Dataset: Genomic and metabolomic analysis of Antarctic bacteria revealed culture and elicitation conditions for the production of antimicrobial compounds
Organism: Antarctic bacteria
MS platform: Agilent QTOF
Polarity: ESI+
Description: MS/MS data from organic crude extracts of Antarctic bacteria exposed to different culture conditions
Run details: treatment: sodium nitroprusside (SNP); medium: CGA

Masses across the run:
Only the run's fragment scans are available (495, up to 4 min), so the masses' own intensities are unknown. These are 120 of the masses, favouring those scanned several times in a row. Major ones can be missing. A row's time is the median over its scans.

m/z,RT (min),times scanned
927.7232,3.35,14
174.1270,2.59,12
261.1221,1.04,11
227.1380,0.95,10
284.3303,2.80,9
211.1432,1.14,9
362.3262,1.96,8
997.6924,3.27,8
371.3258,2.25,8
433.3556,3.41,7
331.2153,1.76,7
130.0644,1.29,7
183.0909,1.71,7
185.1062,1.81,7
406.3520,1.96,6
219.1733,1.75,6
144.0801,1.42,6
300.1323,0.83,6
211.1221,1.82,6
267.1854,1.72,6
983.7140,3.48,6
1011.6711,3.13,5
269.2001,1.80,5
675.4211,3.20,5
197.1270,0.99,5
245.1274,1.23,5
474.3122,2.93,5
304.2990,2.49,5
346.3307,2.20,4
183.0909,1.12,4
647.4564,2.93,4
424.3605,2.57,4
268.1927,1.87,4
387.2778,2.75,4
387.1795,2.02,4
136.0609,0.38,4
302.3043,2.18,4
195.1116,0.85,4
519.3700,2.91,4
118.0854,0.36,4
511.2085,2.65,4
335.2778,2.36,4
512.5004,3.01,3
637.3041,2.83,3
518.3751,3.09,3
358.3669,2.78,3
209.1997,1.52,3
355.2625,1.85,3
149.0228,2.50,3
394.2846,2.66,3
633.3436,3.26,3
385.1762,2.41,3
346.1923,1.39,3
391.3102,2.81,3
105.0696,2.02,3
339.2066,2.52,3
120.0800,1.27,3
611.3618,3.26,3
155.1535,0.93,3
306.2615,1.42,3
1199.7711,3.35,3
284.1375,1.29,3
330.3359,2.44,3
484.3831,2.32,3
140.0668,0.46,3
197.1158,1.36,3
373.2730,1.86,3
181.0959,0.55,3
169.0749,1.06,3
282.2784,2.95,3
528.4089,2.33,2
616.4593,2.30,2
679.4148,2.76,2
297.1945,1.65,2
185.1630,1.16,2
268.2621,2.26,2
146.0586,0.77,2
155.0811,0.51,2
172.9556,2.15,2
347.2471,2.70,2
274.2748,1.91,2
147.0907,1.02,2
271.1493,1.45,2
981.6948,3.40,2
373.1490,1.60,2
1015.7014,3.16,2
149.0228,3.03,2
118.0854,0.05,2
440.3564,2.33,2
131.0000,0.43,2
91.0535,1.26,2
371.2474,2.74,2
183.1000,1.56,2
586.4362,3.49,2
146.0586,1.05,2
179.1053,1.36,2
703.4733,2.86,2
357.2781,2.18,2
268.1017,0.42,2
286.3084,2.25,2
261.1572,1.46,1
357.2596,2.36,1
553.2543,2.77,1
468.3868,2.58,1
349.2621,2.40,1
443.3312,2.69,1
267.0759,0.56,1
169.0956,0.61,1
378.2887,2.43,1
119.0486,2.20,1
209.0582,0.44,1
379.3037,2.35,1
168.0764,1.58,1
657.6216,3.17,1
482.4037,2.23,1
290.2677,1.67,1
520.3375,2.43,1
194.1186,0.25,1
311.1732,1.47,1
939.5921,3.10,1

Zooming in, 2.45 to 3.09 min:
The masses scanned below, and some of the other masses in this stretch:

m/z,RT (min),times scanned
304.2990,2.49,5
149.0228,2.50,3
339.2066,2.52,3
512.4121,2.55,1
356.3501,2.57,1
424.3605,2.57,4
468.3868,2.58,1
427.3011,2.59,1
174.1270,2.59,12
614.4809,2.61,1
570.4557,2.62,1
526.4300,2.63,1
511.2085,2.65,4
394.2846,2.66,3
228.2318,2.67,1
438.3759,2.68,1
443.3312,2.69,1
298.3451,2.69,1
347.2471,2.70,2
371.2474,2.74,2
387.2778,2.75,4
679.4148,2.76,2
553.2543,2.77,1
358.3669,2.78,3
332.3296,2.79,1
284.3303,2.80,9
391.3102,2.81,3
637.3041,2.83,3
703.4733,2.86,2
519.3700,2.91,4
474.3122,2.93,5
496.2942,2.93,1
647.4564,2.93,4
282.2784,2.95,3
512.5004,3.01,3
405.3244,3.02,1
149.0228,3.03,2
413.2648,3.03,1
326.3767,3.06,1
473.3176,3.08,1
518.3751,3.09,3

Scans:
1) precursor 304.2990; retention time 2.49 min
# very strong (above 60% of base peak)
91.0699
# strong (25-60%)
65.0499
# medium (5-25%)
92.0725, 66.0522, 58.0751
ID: The ion is C21H38N+. Much of the strong signal is not assigned to this ion.

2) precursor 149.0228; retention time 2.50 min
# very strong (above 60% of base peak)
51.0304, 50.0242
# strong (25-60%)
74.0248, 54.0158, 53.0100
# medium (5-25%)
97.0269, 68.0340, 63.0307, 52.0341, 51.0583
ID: Best ion formula, uncertain: C8H5O3+. Much of the strong signal is not assigned to this ion.

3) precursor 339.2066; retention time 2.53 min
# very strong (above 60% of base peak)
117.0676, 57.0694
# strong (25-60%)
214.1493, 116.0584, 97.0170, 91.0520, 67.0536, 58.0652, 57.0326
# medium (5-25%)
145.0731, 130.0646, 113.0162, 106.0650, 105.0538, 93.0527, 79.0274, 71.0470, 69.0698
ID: Best ion formula, uncertain: C21H27N2O2+. This scan alone may not settle the call.
Annotated peaks:
  m/z 57.0326 C3H5O+
  m/z 57.0694 C4H9+
  m/z 58.0652 C3H8N+
  m/z 67.0536 C5H7+
  m/z 69.0698 C5H9+
  m/z 79.0274 C4H3N2+
  m/z 106.0650 C7H8N+
  m/z 130.0646 C9H8N+

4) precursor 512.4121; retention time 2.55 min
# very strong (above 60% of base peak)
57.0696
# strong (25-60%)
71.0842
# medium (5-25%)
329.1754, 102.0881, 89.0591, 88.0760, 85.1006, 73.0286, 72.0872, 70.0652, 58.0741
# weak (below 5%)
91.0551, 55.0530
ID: Tentatively Dodecylheptaglycol, CCCCCCCCCCCCOCCOCCOCCOCCOCCOCCOCCO or a related isomer (C26H54O8, [M+NH4]+). Likely class: Organooxygen compounds.
Annotated peaks:
  m/z 55.0530 C4H7+
  m/z 57.0696 C4H9+
  m/z 71.0842 C5H11+
  m/z 73.0286 C3H5O2+
  m/z 85.1006 C6H13+
  m/z 89.0591 C4H9O2+
  m/z 91.0551 C7H7+

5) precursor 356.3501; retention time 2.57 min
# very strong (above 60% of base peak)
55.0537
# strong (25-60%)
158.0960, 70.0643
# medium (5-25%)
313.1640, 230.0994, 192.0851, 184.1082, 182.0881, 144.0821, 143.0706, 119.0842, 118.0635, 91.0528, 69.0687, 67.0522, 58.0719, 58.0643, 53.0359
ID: Best ion formula, uncertain: C22H46NO2+.
Annotated peaks:
  m/z 55.0537 C4H7+
  m/z 58.0643 C3H8N+
  m/z 69.0687 C5H9+
  m/z 70.0643 C4H8N+
  m/z 91.0528 C7H7+
  m/z 119.0842 C9H11+

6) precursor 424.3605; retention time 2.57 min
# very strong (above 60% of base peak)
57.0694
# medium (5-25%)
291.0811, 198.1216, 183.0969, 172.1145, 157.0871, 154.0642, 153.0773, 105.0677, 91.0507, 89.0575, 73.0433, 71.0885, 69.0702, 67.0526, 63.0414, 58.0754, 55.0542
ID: Tentatively Laureth-5, CCCCCCCCCCCCOCCOCCOCCOCCOCCO or a related isomer (C22H46O6, [M+NH4]+). This scan alone may not settle the call.
Annotated peaks:
  m/z 55.0542 C4H7+
  m/z 57.0694 C4H9+
  m/z 67.0526 C5H7+
  m/z 69.0702 C5H9+

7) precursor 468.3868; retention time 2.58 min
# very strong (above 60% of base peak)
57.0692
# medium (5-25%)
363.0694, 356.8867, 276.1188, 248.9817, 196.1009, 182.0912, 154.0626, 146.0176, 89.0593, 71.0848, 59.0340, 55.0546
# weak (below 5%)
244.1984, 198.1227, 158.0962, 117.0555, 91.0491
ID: Best ion formula, uncertain: C24H54NO7+.
Annotated peaks:
  m/z 55.0546 C4H7+
  m/z 57.0692 C4H9+
  m/z 71.0848 C5H11+
  m/z 117.0555 C5H9O3+
  m/z 158.0962 C11H12N+
Ranked candidates for C24H50O7 [M+NH4]+:
  Hexaethylene glycol monododecyl ether, CCCCCCCCCCCCOCCOCCOCCOCCOCCOCCO 0.40
  none of these 0.60

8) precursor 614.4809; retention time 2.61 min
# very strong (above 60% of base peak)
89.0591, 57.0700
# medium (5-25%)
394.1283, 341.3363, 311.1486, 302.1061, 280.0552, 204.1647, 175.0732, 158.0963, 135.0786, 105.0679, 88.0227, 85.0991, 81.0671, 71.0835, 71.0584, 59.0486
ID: C31H68NO10+; most likely C31H64O10 as [M+NH4]+. No structure assigned.
Annotated peaks:
  m/z 57.0700 C4H9+
  m/z 59.0486 C3H7O+
  m/z 89.0591 C4H9O2+
  m/z 105.0679 C8H9+
  m/z 135.0786 C9H11O+
  m/z 158.0963 C11H12N+
  m/z 175.0732 C11H11O2+
Ranked candidates for C31H64O10 [M+NH4]+:
  CCCCCCCCCCCCCOCCOCCOCCOCCOCCOCCOCCOCCOCCO 0.43
  CCCCCCCOCCOCCOCCOCCOCCOCCOCCOCCOCCOCCCCCC 0.03
  none of these 0.54

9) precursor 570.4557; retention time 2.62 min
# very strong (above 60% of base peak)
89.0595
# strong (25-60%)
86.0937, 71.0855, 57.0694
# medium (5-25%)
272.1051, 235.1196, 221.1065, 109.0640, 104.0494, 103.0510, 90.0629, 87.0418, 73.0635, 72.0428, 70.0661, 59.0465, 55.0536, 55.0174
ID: The ion is C29H64NO9+. Likely class: Organooxygen compounds. This scan alone may not settle the call.
Annotated peaks:
  m/z 55.0174 C3H3O+
  m/z 55.0536 C4H7+
  m/z 57.0694 C4H9+
  m/z 71.0855 C5H11+
  m/z 73.0635 C4H9O+
  m/z 89.0595 C4H9O2+
  m/z 109.0640 C7H9O+

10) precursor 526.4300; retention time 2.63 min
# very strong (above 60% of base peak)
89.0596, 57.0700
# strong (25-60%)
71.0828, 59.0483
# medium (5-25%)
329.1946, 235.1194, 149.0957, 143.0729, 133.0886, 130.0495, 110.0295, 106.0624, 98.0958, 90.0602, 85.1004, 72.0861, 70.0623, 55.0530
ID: Best ion formula, uncertain: C27H60NO8+. This scan alone may not settle the call.
Annotated peaks:
  m/z 55.0530 C4H7+
  m/z 57.0700 C4H9+
  m/z 59.0483 C3H7O+
  m/z 85.1004 C6H13+
  m/z 149.0957 C10H13O+

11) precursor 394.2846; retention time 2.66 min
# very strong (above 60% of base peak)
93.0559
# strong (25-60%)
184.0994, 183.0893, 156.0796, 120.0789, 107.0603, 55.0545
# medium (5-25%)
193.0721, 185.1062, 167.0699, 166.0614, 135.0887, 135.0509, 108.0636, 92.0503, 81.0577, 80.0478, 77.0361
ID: Low-mass fragments fit 55.0545 C4H7+.

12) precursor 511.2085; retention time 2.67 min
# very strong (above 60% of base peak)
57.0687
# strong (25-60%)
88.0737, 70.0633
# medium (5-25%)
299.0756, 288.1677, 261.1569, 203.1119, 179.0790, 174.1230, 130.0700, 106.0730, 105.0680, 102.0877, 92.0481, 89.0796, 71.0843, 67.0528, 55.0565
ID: Low-mass fragments fit 71.0843 C5H11+, 70.0633 C4H8N+, 57.0687 C4H9+.

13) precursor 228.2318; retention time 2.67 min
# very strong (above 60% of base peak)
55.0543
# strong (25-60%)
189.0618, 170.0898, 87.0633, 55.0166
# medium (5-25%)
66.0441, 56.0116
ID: Best ion formula, uncertain: C14H30NO+. Much of the strong signal is not assigned to this ion.

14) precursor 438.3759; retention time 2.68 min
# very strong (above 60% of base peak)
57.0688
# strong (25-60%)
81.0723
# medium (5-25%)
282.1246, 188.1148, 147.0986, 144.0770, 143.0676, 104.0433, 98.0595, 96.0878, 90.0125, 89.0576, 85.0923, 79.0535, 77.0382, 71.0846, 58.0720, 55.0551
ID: C23H52NO6+; most likely C23H48O6 as [M+NH4]+. No structure assigned. This scan alone may not settle the call.
Annotated peaks:
  m/z 55.0551 C4H7+
  m/z 57.0688 C4H9+
  m/z 71.0846 C5H11+
  m/z 77.0382 C6H5+
  m/z 79.0535 C6H7+
Ranked candidates for C23H48O6 [M+NH4]+:
  2-[2-[2-[2-(2-tridecoxyethoxy)ethoxy]ethoxy]ethoxy]ethanol, CCCCCCCCCCCCCOCCOCCOCCOCCOCCO 0.21
  none of these 0.79

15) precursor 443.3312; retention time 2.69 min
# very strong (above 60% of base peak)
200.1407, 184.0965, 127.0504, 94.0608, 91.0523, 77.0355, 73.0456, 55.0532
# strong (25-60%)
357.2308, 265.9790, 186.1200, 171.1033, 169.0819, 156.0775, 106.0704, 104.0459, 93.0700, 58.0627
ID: Elutes with scan 14, and together they fit one molecule, C23H48O6, as [M+NH4]+ there and [M+Na]+ here. So this ion is probably C23H48NaO6+.

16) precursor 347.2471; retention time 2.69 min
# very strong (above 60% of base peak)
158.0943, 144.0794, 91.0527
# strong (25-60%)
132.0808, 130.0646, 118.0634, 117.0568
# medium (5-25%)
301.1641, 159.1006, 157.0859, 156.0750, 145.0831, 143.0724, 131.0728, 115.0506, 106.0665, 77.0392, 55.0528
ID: Best ion formula, uncertain: C24H31N2+.
Annotated peaks:
  m/z 55.0528 C4H7+
  m/z 77.0392 C6H5+
  m/z 91.0527 C7H7+
  m/z 118.0634 C8H8N+
  m/z 130.0646 C9H8N+
  m/z 132.0808 C9H10N+
  m/z 144.0794 C10H10N+
  m/z 158.0943 C11H12N+
Ranked candidates for C24H30N2 [M+H]+:
  CC1=CC(C)(C)Nc2ccc(C3(C)CC(C)(C)Nc4ccccc43)cc21 0.16
  none of these 0.84

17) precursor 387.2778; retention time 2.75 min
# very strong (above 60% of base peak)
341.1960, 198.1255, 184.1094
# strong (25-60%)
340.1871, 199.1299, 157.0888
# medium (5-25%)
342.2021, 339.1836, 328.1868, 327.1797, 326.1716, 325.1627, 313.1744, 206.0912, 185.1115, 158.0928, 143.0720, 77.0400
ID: Best ion formula, uncertain: C27H35N2+. Much of the strong signal is not assigned to this ion.

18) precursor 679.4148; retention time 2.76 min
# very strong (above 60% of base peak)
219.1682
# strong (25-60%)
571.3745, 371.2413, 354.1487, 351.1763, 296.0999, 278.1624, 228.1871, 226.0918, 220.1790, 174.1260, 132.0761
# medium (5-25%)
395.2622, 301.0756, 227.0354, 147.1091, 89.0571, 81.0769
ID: The ion is C39H60NaO8+. Another ion of the same compound would help confirm this.
Annotated peaks:
  m/z 227.0354 C13H7O4+
  m/z 395.2622 C19H39O8+

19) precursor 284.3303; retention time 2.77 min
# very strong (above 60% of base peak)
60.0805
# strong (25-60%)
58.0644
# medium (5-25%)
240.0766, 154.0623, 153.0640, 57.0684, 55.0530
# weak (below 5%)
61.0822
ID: Likely cetrimonium, CCCCCCCCCCCCCCCC[N+](C)(C)C or a close isomer (C19H42N, [M]+). Likely class: Organonitrogen compounds.
Annotated peaks:
  m/z 55.0530 C4H7+
  m/z 57.0684 C4H9+
  m/z 58.0644 C3H8N+
  m/z 60.0805 C3H10N+

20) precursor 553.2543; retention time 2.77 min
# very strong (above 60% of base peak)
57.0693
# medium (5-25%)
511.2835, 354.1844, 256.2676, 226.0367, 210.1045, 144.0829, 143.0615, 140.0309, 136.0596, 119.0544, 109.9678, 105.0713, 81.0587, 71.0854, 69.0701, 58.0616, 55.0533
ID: Low-mass fragments fit 71.0854 C5H11+, 69.0701 C5H9+, 57.0693 C4H9+, 55.0533 C4H7+.

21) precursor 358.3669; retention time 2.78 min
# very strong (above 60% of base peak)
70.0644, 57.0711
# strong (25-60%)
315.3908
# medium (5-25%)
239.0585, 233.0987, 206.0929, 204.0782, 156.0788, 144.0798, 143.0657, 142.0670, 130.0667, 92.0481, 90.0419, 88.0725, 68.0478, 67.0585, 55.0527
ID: C22H48NO2+; most likely C22H47NO2 as [M+H]+. No structure assigned.
Annotated peaks:
  m/z 55.0527 C4H7+
  m/z 57.0711 C4H9+
  m/z 68.0478 C4H6N+
  m/z 70.0644 C4H8N+
Ranked candidates for C22H47NO2 [M+H]+:
  Stearyldiethanolamine, CCCCCCCCCCCCCCCCCCN(CCO)CCO 0.14
  none of these 0.86

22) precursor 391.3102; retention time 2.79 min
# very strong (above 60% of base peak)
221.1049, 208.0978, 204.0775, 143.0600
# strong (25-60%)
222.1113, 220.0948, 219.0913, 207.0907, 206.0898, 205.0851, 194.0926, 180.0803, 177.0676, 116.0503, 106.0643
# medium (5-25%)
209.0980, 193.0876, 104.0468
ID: Best ion formula, uncertain: C27H39N2+.
Annotated peaks:
  m/z 106.0643 C7H8N+
  m/z 116.0503 C8H6N+
  m/z 143.0600 C9H7N2+
  m/z 177.0676 C14H9+
  m/z 180.0803 C13H10N+
  m/z 207.0907 C14H11N2+
  m/z 221.1049 C15H13N2+

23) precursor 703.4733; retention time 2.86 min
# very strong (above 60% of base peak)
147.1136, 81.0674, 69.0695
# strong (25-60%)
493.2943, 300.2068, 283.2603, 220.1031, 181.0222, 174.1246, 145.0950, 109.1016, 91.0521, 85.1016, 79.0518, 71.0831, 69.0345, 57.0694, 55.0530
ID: Low-mass fragments fit 109.1016 C8H13+, 85.1016 C6H13+, 69.0695 C5H9+, 69.0345 C4H5O+, 57.0694 C4H9+, 55.0530 C4H7+.

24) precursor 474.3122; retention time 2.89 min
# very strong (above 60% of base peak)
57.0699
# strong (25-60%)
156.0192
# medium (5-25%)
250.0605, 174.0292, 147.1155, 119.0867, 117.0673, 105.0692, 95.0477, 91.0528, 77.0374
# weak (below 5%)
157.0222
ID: Best ion formula, uncertain: C28H45NO3P+. Likely class: Benzene and substituted derivatives.
Annotated peaks:
  m/z 57.0699 C4H9+
  m/z 77.0374 C6H5+
  m/z 91.0528 C7H7+
  m/z 105.0692 C8H9+
  m/z 119.0867 C9H11+
  m/z 147.1155 C11H15+
  m/z 174.0292 C6H9NO3P+
  m/z 250.0605 C12H13NO3P+
Ranked candidates for C28H44NO3P [M+H]+:
  CC(C)(C)c1ccc(OP(N)(=O)Oc2ccc(C(C)(C)C)cc2C(C)(C)C)c(C(C)(C)C)c1 (in silico) 0.15
  none of these 0.85

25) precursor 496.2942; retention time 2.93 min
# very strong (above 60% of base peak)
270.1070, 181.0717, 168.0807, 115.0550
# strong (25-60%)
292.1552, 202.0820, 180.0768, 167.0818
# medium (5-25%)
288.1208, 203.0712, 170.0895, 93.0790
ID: Best ion formula, uncertain: C28H44NNaO3P+. Another ion of the same compound would help confirm this.
Annotated peaks:
  m/z 115.0550 C9H7+
  m/z 168.0807 C12H10N+

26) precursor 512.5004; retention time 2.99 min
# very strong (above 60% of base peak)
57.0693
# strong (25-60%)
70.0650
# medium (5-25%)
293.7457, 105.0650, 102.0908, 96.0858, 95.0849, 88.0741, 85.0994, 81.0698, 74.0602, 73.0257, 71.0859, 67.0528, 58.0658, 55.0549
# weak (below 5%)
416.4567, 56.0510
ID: Ranked ion formulas (unconfirmed): C32H66NO3+ 0.76. Under C32H66NO3+: assigned product ions: 102.0908 C5H12NO+, 95.0849 C7H11+, 88.0741 C4H10NO+, 85.0994 C6H13+, 81.0698 C6H9+, 74.0602 C3H8NO+, 71.0859 C5H11+, 70.0650 C4H8N+, 67.0528 C5H7+, 58.0658 C3H8N+, 57.0693 C4H9+, 55.0549 C4H7+.

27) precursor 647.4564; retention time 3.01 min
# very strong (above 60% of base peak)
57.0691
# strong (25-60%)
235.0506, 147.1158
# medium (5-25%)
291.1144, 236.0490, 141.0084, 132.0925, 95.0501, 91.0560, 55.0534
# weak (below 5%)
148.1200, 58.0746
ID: [M+H]+ of C42H63O3P; best candidate, uncertain: Irgafos 168, CC(C)(C)c1ccc(OP(Oc2ccc(C(C)(C)C)cc2C(C)(C)C)Oc2ccc(C(C)(C)C)cc2C(C)(C)C)c(C(C)(C)C)c1.
Annotated peaks:
  m/z 55.0534 C4H7+
  m/z 57.0691 C4H9+
  m/z 147.1158 C11H15+
  m/z 235.0506 C12H12O3P+
Ranked candidates for C42H63O3P [M+H]+:
  Irgafos 168, CC(C)(C)c1ccc(OP(Oc2ccc(C(C)(C)C)cc2C(C)(C)C)Oc2ccc(C(C)(C)C)cc2C(C)(C)C)c(C(C)(C)C)c1 0.53
  none of these 0.47

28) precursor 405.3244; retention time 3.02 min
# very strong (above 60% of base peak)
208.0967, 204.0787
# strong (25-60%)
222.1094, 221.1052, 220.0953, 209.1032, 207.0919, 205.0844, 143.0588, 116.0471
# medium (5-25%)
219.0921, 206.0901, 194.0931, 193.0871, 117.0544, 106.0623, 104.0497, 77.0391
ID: C28H41N2+; most likely C28H40N2 as [M+H]+. No structure assigned.
Annotated peaks:
  m/z 77.0391 C6H5+
  m/z 104.0497 C7H6N+
  m/z 143.0588 C9H7N2+
  m/z 204.0787 C15H10N+
  m/z 207.0919 C14H11N2+
  m/z 221.1052 C15H13N2+

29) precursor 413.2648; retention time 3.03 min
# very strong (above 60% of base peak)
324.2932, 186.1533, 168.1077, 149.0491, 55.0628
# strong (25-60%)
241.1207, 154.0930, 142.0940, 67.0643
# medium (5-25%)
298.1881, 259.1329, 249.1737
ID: Best ion formula, uncertain: C24H38NaO4+. This scan alone may not settle the call. Much of the strong signal is not assigned to this ion.

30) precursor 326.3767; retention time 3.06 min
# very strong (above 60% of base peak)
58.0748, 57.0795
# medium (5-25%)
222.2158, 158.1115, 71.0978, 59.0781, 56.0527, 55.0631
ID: Best ion formula, uncertain: C22H48N+. Much of the strong signal is not assigned to this ion.

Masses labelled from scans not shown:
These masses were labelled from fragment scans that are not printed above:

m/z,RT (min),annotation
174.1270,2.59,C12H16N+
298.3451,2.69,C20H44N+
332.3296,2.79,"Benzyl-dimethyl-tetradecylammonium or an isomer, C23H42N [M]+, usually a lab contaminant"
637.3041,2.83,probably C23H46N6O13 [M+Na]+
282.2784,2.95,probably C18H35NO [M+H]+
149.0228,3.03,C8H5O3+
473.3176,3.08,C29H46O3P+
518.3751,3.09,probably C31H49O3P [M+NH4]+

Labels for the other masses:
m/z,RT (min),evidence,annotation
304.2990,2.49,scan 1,probably C21H38N+ (the spectrum may be mixed)
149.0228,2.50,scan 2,tentatively C8H5O3+ (the spectrum may be mixed)
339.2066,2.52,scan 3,tentatively C21H27N2O2+
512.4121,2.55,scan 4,"tentatively Dodecylheptaglycol or an isomer, C26H54O8 [M+NH4]+, usually a lab contaminant"
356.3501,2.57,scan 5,tentatively C22H46NO2+
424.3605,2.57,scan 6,"tentatively Laureth-5 or an isomer, C22H46O6 [M+NH4]+, usually a lab contaminant"
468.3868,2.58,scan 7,tentatively C24H54NO7+
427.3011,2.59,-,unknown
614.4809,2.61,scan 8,probably C31H64O10 [M+NH4]+
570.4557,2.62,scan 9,probably C29H64NO9+
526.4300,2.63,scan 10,tentatively C27H60NO8+
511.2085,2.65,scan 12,unknown
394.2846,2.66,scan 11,unknown
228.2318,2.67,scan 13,tentatively C14H30NO+ (the spectrum may be mixed)
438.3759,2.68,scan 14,probably C23H48O6 [M+NH4]+
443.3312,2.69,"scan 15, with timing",probably [M+Na]+ of the molecule that gives 438.3759 (C23H48O6)
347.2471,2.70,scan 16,tentatively C24H31N2+
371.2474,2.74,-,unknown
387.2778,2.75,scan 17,tentatively C27H35N2+ (the spectrum may be mixed)
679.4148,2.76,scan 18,probably C39H60NaO8+
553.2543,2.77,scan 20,unknown
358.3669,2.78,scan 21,probably C22H47NO2 [M+H]+
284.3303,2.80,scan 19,"likely cetrimonium or an isomer, C19H42N [M]+, usually a lab contaminant"
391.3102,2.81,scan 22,tentatively C27H39N2+
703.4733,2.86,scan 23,unknown
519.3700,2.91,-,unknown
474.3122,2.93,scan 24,tentatively C28H45NO3P+
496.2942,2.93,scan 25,tentatively C28H44NNaO3P+
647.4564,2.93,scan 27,"tentatively Irgafos 168, C42H63O3P [M+H]+, usually a lab contaminant"
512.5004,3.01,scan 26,unknown
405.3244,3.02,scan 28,probably C28H40N2 [M+H]+
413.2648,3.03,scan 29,tentatively C24H38NaO4+ (the spectrum may be mixed)
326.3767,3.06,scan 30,tentatively C22H48N+ (the spectrum may be mixed)

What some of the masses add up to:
- At 2.68 min, 2 masses probably come from one molecule, C23H48O6: 438.3759 [M+NH4]+ and 443.3312 [M+Na]+.